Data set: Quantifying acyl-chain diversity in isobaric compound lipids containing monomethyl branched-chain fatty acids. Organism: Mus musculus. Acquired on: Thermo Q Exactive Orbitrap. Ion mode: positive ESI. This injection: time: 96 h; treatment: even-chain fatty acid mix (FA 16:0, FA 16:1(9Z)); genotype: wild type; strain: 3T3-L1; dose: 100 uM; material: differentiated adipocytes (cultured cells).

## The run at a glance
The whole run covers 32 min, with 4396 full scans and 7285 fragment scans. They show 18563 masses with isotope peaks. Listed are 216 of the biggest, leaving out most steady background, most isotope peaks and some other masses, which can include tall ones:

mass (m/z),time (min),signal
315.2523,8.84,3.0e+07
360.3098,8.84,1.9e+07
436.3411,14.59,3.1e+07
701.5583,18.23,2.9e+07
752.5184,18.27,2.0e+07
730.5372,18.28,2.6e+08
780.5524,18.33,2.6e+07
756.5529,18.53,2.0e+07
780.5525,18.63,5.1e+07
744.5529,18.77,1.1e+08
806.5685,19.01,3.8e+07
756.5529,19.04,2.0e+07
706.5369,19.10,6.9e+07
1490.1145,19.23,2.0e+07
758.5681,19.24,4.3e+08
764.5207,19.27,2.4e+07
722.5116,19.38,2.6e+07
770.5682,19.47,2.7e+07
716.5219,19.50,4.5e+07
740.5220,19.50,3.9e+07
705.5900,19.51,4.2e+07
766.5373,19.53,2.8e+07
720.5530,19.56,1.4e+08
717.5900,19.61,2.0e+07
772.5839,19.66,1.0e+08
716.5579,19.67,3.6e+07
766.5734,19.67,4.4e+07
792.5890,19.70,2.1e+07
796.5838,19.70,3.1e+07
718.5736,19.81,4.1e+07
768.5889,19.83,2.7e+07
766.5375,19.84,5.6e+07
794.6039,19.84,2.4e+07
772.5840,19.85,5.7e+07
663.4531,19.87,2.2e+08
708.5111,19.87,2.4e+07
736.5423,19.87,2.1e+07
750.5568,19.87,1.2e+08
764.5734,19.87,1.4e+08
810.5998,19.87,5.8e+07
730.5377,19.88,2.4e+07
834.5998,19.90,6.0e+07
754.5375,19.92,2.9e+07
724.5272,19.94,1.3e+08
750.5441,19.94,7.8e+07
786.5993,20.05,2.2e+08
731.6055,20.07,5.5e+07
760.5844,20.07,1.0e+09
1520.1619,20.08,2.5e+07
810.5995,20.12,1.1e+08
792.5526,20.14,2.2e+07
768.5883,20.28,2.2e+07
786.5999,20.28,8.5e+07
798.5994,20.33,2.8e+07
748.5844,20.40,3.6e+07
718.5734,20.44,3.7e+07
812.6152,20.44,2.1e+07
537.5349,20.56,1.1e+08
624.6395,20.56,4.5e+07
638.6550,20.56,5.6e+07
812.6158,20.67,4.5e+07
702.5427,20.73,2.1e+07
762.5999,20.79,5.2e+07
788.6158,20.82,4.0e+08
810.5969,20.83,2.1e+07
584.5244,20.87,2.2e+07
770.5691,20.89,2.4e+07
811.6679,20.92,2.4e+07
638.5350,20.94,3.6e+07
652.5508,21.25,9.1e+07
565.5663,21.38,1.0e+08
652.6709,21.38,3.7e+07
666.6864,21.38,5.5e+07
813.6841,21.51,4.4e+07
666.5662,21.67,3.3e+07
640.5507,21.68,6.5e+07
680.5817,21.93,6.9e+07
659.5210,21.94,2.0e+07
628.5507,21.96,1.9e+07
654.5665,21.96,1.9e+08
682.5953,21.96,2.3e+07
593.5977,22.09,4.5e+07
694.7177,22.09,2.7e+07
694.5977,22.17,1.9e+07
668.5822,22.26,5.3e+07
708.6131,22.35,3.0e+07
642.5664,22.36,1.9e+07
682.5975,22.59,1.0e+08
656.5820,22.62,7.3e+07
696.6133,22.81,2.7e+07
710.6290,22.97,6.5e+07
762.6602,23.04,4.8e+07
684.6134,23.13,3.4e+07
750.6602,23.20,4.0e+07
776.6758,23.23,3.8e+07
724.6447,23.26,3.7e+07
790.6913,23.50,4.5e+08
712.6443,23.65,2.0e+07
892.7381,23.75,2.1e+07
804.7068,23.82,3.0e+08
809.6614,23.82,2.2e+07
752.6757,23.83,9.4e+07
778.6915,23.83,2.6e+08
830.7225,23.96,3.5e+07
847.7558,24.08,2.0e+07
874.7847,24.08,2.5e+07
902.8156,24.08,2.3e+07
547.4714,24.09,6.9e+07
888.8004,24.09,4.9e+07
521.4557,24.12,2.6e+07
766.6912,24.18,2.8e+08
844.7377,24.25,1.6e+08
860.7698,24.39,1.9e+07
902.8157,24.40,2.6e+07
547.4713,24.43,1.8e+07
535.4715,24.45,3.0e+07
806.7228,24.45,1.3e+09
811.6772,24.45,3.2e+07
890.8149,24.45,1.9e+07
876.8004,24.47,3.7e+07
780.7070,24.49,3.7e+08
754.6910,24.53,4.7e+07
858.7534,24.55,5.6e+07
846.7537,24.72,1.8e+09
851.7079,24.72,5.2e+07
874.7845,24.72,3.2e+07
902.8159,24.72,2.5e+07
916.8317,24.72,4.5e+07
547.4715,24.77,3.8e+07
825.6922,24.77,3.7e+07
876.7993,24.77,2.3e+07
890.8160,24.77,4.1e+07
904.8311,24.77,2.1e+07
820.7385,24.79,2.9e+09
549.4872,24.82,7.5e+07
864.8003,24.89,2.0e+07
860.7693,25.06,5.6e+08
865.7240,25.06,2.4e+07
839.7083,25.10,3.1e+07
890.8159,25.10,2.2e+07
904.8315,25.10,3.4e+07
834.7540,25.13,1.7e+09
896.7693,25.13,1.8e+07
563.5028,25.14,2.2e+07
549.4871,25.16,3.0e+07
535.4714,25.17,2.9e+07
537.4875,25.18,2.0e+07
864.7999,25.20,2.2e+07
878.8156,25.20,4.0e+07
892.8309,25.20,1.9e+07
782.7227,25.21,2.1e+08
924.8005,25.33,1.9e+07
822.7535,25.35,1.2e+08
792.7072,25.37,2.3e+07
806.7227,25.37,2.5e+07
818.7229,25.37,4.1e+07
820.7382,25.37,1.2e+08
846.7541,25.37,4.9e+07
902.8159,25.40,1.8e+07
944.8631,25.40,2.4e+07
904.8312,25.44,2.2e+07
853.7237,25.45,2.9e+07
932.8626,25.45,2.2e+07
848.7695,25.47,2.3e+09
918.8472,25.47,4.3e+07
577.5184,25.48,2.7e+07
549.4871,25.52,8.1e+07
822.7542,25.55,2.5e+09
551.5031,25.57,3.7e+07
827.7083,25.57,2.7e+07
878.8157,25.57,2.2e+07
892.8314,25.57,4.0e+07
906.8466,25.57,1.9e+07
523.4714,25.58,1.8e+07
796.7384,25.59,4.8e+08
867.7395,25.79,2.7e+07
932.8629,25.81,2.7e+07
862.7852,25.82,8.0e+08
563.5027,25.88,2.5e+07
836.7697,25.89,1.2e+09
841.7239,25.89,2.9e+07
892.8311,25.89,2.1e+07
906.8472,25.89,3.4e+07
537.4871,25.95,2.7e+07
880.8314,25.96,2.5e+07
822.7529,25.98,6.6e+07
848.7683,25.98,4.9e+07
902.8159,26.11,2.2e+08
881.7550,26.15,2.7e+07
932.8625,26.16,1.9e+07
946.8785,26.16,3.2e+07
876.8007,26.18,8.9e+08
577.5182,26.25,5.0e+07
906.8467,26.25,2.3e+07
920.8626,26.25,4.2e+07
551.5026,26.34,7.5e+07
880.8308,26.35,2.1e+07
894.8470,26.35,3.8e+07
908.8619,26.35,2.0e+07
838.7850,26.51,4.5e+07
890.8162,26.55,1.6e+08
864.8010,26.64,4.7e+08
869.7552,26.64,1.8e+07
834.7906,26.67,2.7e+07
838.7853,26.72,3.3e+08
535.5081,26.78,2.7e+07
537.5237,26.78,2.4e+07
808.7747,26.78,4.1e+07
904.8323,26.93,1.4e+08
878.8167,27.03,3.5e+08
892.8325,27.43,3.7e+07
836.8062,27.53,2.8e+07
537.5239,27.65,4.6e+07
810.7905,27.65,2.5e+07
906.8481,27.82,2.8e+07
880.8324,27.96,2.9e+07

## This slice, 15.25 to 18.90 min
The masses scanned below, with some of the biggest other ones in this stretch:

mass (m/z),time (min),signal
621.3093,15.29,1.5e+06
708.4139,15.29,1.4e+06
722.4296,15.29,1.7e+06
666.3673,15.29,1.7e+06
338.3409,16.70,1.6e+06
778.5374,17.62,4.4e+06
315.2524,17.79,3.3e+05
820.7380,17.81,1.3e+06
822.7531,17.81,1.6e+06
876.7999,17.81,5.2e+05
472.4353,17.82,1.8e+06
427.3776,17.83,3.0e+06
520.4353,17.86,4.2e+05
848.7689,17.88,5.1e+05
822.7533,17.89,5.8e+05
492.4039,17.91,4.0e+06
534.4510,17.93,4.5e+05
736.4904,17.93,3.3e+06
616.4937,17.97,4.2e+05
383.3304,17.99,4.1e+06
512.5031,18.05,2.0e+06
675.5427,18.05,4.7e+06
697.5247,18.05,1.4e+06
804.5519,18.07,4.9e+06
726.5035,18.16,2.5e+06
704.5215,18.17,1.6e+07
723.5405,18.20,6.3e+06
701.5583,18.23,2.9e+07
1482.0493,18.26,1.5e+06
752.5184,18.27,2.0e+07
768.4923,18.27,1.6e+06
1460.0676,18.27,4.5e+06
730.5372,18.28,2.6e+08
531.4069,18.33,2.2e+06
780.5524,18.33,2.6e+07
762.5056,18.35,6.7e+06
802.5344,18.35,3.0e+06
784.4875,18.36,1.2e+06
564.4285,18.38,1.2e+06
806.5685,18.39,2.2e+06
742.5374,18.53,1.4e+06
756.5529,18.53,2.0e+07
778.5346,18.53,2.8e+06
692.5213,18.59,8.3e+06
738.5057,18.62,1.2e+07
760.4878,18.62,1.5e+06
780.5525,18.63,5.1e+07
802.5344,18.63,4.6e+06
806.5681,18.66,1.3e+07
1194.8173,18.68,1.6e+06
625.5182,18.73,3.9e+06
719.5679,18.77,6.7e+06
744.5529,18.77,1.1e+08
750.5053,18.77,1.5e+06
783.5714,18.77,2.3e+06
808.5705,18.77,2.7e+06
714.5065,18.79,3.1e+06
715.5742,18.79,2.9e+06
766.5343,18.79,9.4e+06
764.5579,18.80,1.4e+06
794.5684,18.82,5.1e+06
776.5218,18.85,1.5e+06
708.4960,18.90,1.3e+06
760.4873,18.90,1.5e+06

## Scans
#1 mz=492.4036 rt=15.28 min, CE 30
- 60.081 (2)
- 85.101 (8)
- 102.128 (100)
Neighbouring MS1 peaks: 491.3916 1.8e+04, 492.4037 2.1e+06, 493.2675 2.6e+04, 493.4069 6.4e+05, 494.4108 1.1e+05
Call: Ion formula probably C30H54NO4+.
Fragment ions:
m/z 85.101 C6H13+

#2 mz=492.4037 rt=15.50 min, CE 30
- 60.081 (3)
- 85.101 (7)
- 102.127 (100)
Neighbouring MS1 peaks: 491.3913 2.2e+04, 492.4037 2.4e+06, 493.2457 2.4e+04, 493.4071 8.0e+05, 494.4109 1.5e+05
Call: Ion formula probably C30H54NO4+.
Fragment ions:
m/z 85.101 C6H13+

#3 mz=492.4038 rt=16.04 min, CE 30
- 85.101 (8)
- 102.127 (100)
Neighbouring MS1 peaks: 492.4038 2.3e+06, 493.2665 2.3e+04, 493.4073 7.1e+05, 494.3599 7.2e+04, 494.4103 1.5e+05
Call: Ion formula probably C30H54NO4+.
Fragment ions:
m/z 85.101 C6H13+

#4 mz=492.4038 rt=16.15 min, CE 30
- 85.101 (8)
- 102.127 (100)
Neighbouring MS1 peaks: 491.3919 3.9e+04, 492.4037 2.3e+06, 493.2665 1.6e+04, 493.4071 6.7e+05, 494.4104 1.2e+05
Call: Ion formula probably C30H54NO4+.
Fragment ions:
m/z 85.101 C6H13+

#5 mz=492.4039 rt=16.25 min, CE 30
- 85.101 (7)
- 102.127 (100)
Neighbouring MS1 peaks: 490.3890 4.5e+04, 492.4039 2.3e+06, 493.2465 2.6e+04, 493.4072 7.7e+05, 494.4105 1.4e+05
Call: Ion formula probably C30H54NO4+.
Fragment ions:
m/z 85.101 C6H13+

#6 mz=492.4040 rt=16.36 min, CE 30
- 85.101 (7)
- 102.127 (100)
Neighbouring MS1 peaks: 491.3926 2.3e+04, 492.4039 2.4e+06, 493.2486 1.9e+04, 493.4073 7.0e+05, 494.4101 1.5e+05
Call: Ion formula probably C30H54NO4+.
Fragment ions:
m/z 85.101 C6H13+

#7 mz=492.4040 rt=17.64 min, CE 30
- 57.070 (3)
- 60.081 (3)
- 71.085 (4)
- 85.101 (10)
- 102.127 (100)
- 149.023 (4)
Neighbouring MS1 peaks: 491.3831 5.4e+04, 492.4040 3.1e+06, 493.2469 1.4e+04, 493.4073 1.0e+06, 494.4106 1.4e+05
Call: Ion formula probably C30H54NO4+.
Fragment ions:
m/z 85.101 C6H13+

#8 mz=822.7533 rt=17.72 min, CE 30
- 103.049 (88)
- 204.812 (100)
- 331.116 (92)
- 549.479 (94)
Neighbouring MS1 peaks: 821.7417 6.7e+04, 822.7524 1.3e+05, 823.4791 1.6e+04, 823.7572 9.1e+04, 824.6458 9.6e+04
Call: Ion formula probably C51H100NO6+. Some main peaks are unassigned, so the spectrum may be mixed.

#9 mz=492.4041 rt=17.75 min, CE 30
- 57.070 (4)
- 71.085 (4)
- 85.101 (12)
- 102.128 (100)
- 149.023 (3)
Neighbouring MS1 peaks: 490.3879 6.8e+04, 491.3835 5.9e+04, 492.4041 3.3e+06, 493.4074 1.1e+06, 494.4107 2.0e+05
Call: Ion formula probably C30H54NO4+.
Fragment ions:
m/z 57.070 C4H9+
m/z 71.085 C5H11+
m/z 85.101 C6H13+

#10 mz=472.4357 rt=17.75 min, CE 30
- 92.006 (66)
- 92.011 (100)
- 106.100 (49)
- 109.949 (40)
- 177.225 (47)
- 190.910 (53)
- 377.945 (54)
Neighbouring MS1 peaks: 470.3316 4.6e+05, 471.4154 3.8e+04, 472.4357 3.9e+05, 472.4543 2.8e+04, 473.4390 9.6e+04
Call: Ion formula probably C28H58NO4+. A better scan would help confirm this. Some main peaks are unassigned, so the spectrum may be mixed.

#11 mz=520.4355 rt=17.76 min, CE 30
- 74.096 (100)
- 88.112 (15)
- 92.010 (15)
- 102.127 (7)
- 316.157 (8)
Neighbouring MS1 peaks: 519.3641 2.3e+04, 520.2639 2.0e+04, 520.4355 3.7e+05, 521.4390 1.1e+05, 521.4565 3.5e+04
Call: Ion formula probably C32H58NO4+.

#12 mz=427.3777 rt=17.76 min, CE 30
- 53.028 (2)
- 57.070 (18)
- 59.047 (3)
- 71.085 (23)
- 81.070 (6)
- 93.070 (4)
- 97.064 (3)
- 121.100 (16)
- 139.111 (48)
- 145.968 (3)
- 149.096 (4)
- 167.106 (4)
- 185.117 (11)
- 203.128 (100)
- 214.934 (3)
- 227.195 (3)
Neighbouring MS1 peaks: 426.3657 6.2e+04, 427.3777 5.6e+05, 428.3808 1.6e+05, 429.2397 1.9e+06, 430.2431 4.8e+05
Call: Likely formula C26H50O4 ([M+H]+, ion C26H51O4+). Class: Fatty Acyls.
Fragment ions:
m/z 57.070 C4H9+
m/z 71.085 C5H11+
m/z 81.070 C6H9+
m/z 93.070 C7H9+
m/z 121.100 C9H13+
m/z 139.111 C9H15O+
m/z 149.096 C10H13O+
m/z 185.117 C10H17O3+
m/z 203.128 C10H19O4+
Structure candidates for C26H50O4 [M+H]+, most likely first:
bis (2ethylhexyl) sebacate, CCCCC(CC)COC(=O)CCCCCCCCC(=O)OCC(CC)CCCC, p=11%
Dioctyl sebacate, CCCCCCCCOC(=O)CCCCCCCCC(=O)OCCCCCCCC, p=8%
none of these, p=81%

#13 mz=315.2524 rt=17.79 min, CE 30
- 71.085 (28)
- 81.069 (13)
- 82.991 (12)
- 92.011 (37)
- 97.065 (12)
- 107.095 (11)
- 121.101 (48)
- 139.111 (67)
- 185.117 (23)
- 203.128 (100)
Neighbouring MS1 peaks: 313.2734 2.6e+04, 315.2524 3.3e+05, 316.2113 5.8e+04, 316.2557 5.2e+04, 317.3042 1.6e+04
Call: Tentative: Dibutyl sebacate (C18H34O4, [M+H]+), CCCCOC(=O)CCCCCCCCC(=O)OCCCC, or a close isomer. (Fatty Acyls).
Fragment ions:
m/z 81.069 C6H9+
m/z 97.065 C6H9O+
m/z 121.101 C9H13+
m/z 139.111 C9H15O+
m/z 185.117 C10H17O3+
m/z 203.128 C10H19O4+

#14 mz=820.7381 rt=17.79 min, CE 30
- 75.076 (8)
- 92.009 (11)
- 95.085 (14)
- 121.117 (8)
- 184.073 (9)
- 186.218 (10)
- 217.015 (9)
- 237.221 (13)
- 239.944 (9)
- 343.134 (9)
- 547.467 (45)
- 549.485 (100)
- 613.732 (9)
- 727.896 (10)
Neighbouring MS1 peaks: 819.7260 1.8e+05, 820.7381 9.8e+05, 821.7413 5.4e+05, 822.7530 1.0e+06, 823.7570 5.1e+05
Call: Level 3: TG 48:2 | C51H94O6 | [M+NH4]+. Only the total of carbons and double bonds is known.
Fragment ions:
m/z 95.085 C7H11+
m/z 237.221 C16H29O+
m/z 549.485 C35H65O4+

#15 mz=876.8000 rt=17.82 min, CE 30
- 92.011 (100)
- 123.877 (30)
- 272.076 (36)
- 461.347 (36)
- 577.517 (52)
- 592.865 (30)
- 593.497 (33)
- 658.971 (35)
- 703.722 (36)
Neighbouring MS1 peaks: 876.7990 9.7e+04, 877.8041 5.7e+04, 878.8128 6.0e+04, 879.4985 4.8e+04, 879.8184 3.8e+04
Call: Ion formula probably C55H106NO6+.

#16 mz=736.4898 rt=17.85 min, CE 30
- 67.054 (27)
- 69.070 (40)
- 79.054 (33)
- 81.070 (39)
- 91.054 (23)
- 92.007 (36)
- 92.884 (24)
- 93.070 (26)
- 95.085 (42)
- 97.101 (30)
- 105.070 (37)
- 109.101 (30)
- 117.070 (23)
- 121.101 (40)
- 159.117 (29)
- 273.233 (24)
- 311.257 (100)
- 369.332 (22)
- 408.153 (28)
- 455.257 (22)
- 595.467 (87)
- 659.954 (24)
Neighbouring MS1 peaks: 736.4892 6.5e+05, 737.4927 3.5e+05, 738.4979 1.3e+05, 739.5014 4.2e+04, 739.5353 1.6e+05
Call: Lipid: PE 36:6 (C41H70NO8P, [M+H]+).
Fragment ions:
m/z 67.054 C5H7+
m/z 69.070 C5H9+
m/z 79.054 C6H7+
m/z 81.070 C6H9+
m/z 91.054 C7H7+
m/z 93.070 C7H9+
m/z 95.085 C7H11+
m/z 97.101 C7H13+
m/z 105.070 C8H9+
m/z 109.101 C8H13+
m/z 117.070 C9H9+
m/z 121.101 C9H13+
m/z 159.117 C12H15+
m/z 311.257 C19H35O3+

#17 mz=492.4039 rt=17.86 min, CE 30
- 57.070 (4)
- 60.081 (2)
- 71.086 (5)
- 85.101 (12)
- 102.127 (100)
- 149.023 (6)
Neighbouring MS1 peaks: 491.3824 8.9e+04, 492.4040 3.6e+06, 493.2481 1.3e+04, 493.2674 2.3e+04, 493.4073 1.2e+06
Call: Ion formula probably C30H54NO4+.
Fragment ions:
m/z 71.086 C5H11+
m/z 85.101 C6H13+
m/z 149.023 C8H5O3+

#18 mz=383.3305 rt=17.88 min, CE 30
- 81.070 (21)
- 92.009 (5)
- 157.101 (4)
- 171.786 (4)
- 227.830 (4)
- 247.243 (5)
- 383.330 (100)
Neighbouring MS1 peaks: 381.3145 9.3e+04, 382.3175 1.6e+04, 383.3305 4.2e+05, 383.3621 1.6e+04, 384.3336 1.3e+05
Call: Ion formula C27H43O+; adduct and structure open. Class: Steroids and steroid derivatives.
Fragment ions:
m/z 81.070 C6H9+
m/z 157.101 C12H13+
m/z 383.330 C27H43O+ precursor
Structure candidates, most likely first:
3,5-cholestadien-7-one, CC(C)CCCC(C)C1CCC2C3C(=O)C=C4C=CCCC4(C)C3CCC12C as [M+H]+, p=27%
7-Oxocholesterol, CC(C)CCCC(C)C1CCC2C3C(=O)C=C4CC(O)CCC4(C)C3CCC12C as [M+H-H2O]+, p=15%
CC(C)CCCC(C)C1CCC2C3C(C=O)=C4C=CCCC4(C)C3CCC12C as [M+H]+, p=7%
none of these, p=51%

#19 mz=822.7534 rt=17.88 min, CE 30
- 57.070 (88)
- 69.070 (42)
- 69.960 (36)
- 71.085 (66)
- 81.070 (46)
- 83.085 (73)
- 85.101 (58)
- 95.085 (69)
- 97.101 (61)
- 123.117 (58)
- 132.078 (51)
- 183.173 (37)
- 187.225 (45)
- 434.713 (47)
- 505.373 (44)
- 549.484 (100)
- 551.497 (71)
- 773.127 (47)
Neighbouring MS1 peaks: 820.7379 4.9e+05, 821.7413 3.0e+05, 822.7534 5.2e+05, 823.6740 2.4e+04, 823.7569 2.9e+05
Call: Ion formula C51H100NO6+; adduct and structure open. Class: Glycerolipids.
Fragment ions:
m/z 57.070 C4H9+
m/z 69.070 C5H9+
m/z 71.085 C5H11+
m/z 81.070 C6H9+
m/z 83.085 C6H11+
m/z 85.101 C6H13+
m/z 95.085 C7H11+
m/z 97.101 C7H13+
m/z 123.117 C9H15+

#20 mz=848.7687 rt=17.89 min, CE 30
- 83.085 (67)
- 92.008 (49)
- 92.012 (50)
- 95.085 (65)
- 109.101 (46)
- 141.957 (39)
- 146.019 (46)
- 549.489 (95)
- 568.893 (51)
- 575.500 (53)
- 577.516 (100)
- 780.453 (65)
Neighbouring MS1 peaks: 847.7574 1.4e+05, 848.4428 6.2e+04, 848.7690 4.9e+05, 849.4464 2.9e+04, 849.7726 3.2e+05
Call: [M+NH4]+ of TG 50:2, C53H98O6 (rule-based lipid annotation).
Fragment ions:
m/z 83.085 C6H11+
m/z 95.085 C7H11+
m/z 109.101 C8H13+
m/z 575.500 C37H67O4+
m/z 577.516 C37H69O4+

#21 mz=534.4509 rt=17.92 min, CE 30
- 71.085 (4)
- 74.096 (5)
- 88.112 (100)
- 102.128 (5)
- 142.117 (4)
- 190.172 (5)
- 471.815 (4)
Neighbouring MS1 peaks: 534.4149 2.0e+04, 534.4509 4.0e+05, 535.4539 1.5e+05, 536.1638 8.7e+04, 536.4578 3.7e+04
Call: Level 4: C33H60NO4+.
Fragment ions:
m/z 71.085 C5H11+
m/z 74.096 C4H12N+
m/z 88.112 C5H14N+
m/z 102.128 C6H16N+

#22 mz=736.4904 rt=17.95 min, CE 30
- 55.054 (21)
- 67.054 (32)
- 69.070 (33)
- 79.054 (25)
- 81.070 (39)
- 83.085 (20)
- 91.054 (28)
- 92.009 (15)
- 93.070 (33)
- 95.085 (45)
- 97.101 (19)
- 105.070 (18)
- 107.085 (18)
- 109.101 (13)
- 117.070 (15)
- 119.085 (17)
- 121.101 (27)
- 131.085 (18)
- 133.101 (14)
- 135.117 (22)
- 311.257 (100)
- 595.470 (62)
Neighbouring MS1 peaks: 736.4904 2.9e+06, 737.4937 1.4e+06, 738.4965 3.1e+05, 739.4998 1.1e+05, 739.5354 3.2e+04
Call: Level 3: PE 36:6 | C41H70NO8P | [M+H]+.
Fragment ions:
m/z 55.054 C4H7+
m/z 67.054 C5H7+
m/z 69.070 C5H9+
m/z 79.054 C6H7+
m/z 81.070 C6H9+
m/z 83.085 C6H11+
m/z 91.054 C7H7+
m/z 93.070 C7H9+
m/z 95.085 C7H11+
m/z 97.101 C7H13+
m/z 105.070 C8H9+
m/z 107.085 C8H11+
m/z 109.101 C8H13+
m/z 117.070 C9H9+
m/z 119.085 C9H11+
m/z 121.101 C9H13+
m/z 131.085 C10H11+
m/z 133.101 C10H13+
m/z 135.117 C10H15+
m/z 311.257 C19H35O3+
m/z 595.470 C39H63O4+

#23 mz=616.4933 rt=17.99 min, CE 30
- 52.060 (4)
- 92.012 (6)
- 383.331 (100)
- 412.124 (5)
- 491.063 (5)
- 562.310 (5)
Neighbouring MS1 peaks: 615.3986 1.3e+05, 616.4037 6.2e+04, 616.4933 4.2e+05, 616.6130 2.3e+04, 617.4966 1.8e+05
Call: Candidate ion formulas, none certain: C38H66NO5+ 0.44.

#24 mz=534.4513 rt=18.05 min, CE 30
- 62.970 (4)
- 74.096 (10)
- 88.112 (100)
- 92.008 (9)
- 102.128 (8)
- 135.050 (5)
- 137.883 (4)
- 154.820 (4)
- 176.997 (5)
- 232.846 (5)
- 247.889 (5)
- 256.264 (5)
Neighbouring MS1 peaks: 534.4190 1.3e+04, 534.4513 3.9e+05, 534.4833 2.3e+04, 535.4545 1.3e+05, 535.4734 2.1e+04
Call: Small ions: 102.128 C6H16N+, 88.112 C5H14N+, 74.096 C4H12N+. Candidate ion formulas, none certain: C33H60NO4+ 0.65.

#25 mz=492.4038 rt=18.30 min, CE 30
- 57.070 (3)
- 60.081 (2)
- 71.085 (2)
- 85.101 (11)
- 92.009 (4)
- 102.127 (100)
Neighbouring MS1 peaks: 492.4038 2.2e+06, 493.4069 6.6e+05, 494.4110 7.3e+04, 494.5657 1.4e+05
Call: Ion formula probably C30H54NO4+.
Fragment ions:
m/z 85.101 C6H13+

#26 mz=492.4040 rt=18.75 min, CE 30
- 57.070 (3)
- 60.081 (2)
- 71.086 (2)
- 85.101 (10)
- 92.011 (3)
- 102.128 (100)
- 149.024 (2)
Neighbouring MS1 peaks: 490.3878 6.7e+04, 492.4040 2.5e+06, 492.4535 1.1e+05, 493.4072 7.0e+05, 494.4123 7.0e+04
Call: Ion formula probably C30H54NO4+.
Fragment ions:
m/z 85.101 C6H13+

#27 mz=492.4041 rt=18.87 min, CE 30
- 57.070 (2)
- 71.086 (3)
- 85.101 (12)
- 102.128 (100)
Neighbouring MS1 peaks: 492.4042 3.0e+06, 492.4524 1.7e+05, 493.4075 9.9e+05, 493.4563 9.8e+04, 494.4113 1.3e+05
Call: Ion formula probably C30H54NO4+.
Fragment ions:
m/z 85.101 C6H13+

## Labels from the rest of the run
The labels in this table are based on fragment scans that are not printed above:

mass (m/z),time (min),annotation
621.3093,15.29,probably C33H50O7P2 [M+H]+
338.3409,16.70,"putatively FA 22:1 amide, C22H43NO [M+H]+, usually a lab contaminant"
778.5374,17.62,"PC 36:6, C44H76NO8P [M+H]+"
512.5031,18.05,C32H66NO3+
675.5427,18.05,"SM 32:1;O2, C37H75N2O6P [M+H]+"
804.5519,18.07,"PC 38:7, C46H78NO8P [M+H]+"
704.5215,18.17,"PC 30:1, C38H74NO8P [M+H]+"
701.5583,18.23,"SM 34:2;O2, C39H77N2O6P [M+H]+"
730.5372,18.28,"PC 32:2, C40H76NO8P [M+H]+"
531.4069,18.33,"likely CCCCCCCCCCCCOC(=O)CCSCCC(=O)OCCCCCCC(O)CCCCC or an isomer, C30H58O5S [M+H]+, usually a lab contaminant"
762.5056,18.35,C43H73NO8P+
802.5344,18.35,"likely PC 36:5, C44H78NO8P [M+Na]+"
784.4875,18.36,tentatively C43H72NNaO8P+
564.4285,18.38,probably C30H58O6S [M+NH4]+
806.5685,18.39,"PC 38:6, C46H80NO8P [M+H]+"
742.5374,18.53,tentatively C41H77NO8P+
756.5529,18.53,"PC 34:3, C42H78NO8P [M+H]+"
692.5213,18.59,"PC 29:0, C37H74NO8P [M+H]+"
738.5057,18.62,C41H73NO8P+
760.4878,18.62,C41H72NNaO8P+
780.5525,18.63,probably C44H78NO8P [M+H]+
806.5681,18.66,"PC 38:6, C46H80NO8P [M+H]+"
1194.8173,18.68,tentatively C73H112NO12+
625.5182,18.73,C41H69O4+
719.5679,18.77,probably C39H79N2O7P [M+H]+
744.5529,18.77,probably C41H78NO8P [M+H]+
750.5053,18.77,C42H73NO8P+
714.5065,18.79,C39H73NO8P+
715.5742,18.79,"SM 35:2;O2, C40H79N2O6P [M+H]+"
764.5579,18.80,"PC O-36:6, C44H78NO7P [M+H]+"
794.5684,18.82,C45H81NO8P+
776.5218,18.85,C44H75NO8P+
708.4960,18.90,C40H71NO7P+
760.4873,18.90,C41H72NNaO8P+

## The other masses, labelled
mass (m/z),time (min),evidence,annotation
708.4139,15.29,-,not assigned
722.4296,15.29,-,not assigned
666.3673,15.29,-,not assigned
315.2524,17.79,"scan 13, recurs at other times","tentatively Dibutyl sebacate or an isomer, C18H34O4 [M+H]+, usually a lab contaminant (perhaps background, or a peak's tail)"
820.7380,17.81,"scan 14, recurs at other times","TG 48:2, C51H94O6 [M+NH4]+ (perhaps background, or a peak's tail)"
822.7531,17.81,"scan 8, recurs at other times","tentatively C51H100NO6+ (the spectrum may be mixed) (perhaps background, or a peak's tail)"
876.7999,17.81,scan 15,tentatively C55H106NO6+
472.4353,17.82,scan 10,tentatively C28H58NO4+ (the spectrum may be mixed)
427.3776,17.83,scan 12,probably C26H50O4 [M+H]+
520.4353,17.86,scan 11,tentatively C32H58NO4+
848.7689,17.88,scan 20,"TG 50:2, C53H98O6 [M+NH4]+"
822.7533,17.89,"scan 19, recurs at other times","C51H100NO6+ (perhaps background, or a peak's tail)"
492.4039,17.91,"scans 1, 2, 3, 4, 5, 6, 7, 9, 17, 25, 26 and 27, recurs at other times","tentatively C30H54NO4+ (perhaps background, or a peak's tail)"
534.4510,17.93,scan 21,C33H60NO4+
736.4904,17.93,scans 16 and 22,"PE 36:6, C41H70NO8P [M+H]+"
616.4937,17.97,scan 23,not assigned
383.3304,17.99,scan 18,C27H43O+
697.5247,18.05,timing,probably [M+Na]+ of the molecule that gives 675.5427 (SM 32:1;O2)
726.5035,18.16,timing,probably [M+Na]+ of the molecule that gives 704.5215 (PC 30:1)
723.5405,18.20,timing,probably [M+Na]+ of the molecule that gives 701.5583 (SM 34:2;O2)
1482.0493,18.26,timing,probably [2M+Na]+ of the molecule that gives 730.5372 (PC 32:2)
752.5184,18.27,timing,probably [M+Na]+ of the molecule that gives 730.5372 (PC 32:2)
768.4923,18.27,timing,probably [M+K]+ of the molecule that gives 730.5372 (PC 32:2)
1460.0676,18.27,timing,probably [2M+H]+ of the molecule that gives 730.5372 (PC 32:2)
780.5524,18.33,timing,probably [M+H]+ of the molecule that gives 802.5344 (likely PC 36:5)
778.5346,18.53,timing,probably [M+Na]+ of the molecule that gives 756.5529 (PC 34:3)
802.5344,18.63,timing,probably [M+Na]+ of the molecule that gives 780.5525 (C44H78NO8P)
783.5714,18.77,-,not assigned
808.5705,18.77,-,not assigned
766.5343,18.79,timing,probably [M+Na]+ of the molecule that gives 744.5529 (C41H78NO8P)

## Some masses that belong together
- At 18.05 min, 2 masses probably come from one molecule, SM 32:1;O2 (C37H75N2O6P): 675.5427 [M+H]+ and 697.5247 [M+Na]+.
- At 18.17 min, 2 masses probably come from one molecule, PC 30:1 (C38H74NO8P): 704.5215 [M+H]+ and 726.5035 [M+Na]+.
- At 18.23 min, 2 masses probably come from one molecule, SM 34:2;O2 (C39H77N2O6P): 701.5583 [M+H]+ and 723.5405 [M+Na]+.
- At 18.28 min, 5 masses probably come from one molecule, PC 32:2 (C40H76NO8P): 730.5372 [M+H]+, 752.5184 [M+Na]+, 768.4923 [M+K]+, 1460.0676 [2M+H]+ and 1482.0493 [2M+Na]+.
- At 18.35 min, 2 masses probably come from one molecule, likely PC 36:5 (C44H78NO8P): 802.5344 [M+Na]+ and 780.5524 [M+H]+.
- At 18.53 min, 2 masses probably come from one molecule, PC 34:3 (C42H78NO8P): 756.5529 [M+H]+ and 778.5346 [M+Na]+.
- At 18.63 min, 2 masses probably come from one molecule, C44H78NO8P: 780.5525 [M+H]+ and 802.5344 [M+Na]+.
- At 18.77 min, 2 masses probably come from one molecule, C41H78NO8P: 744.5529 [M+H]+ and 766.5343 [M+Na]+.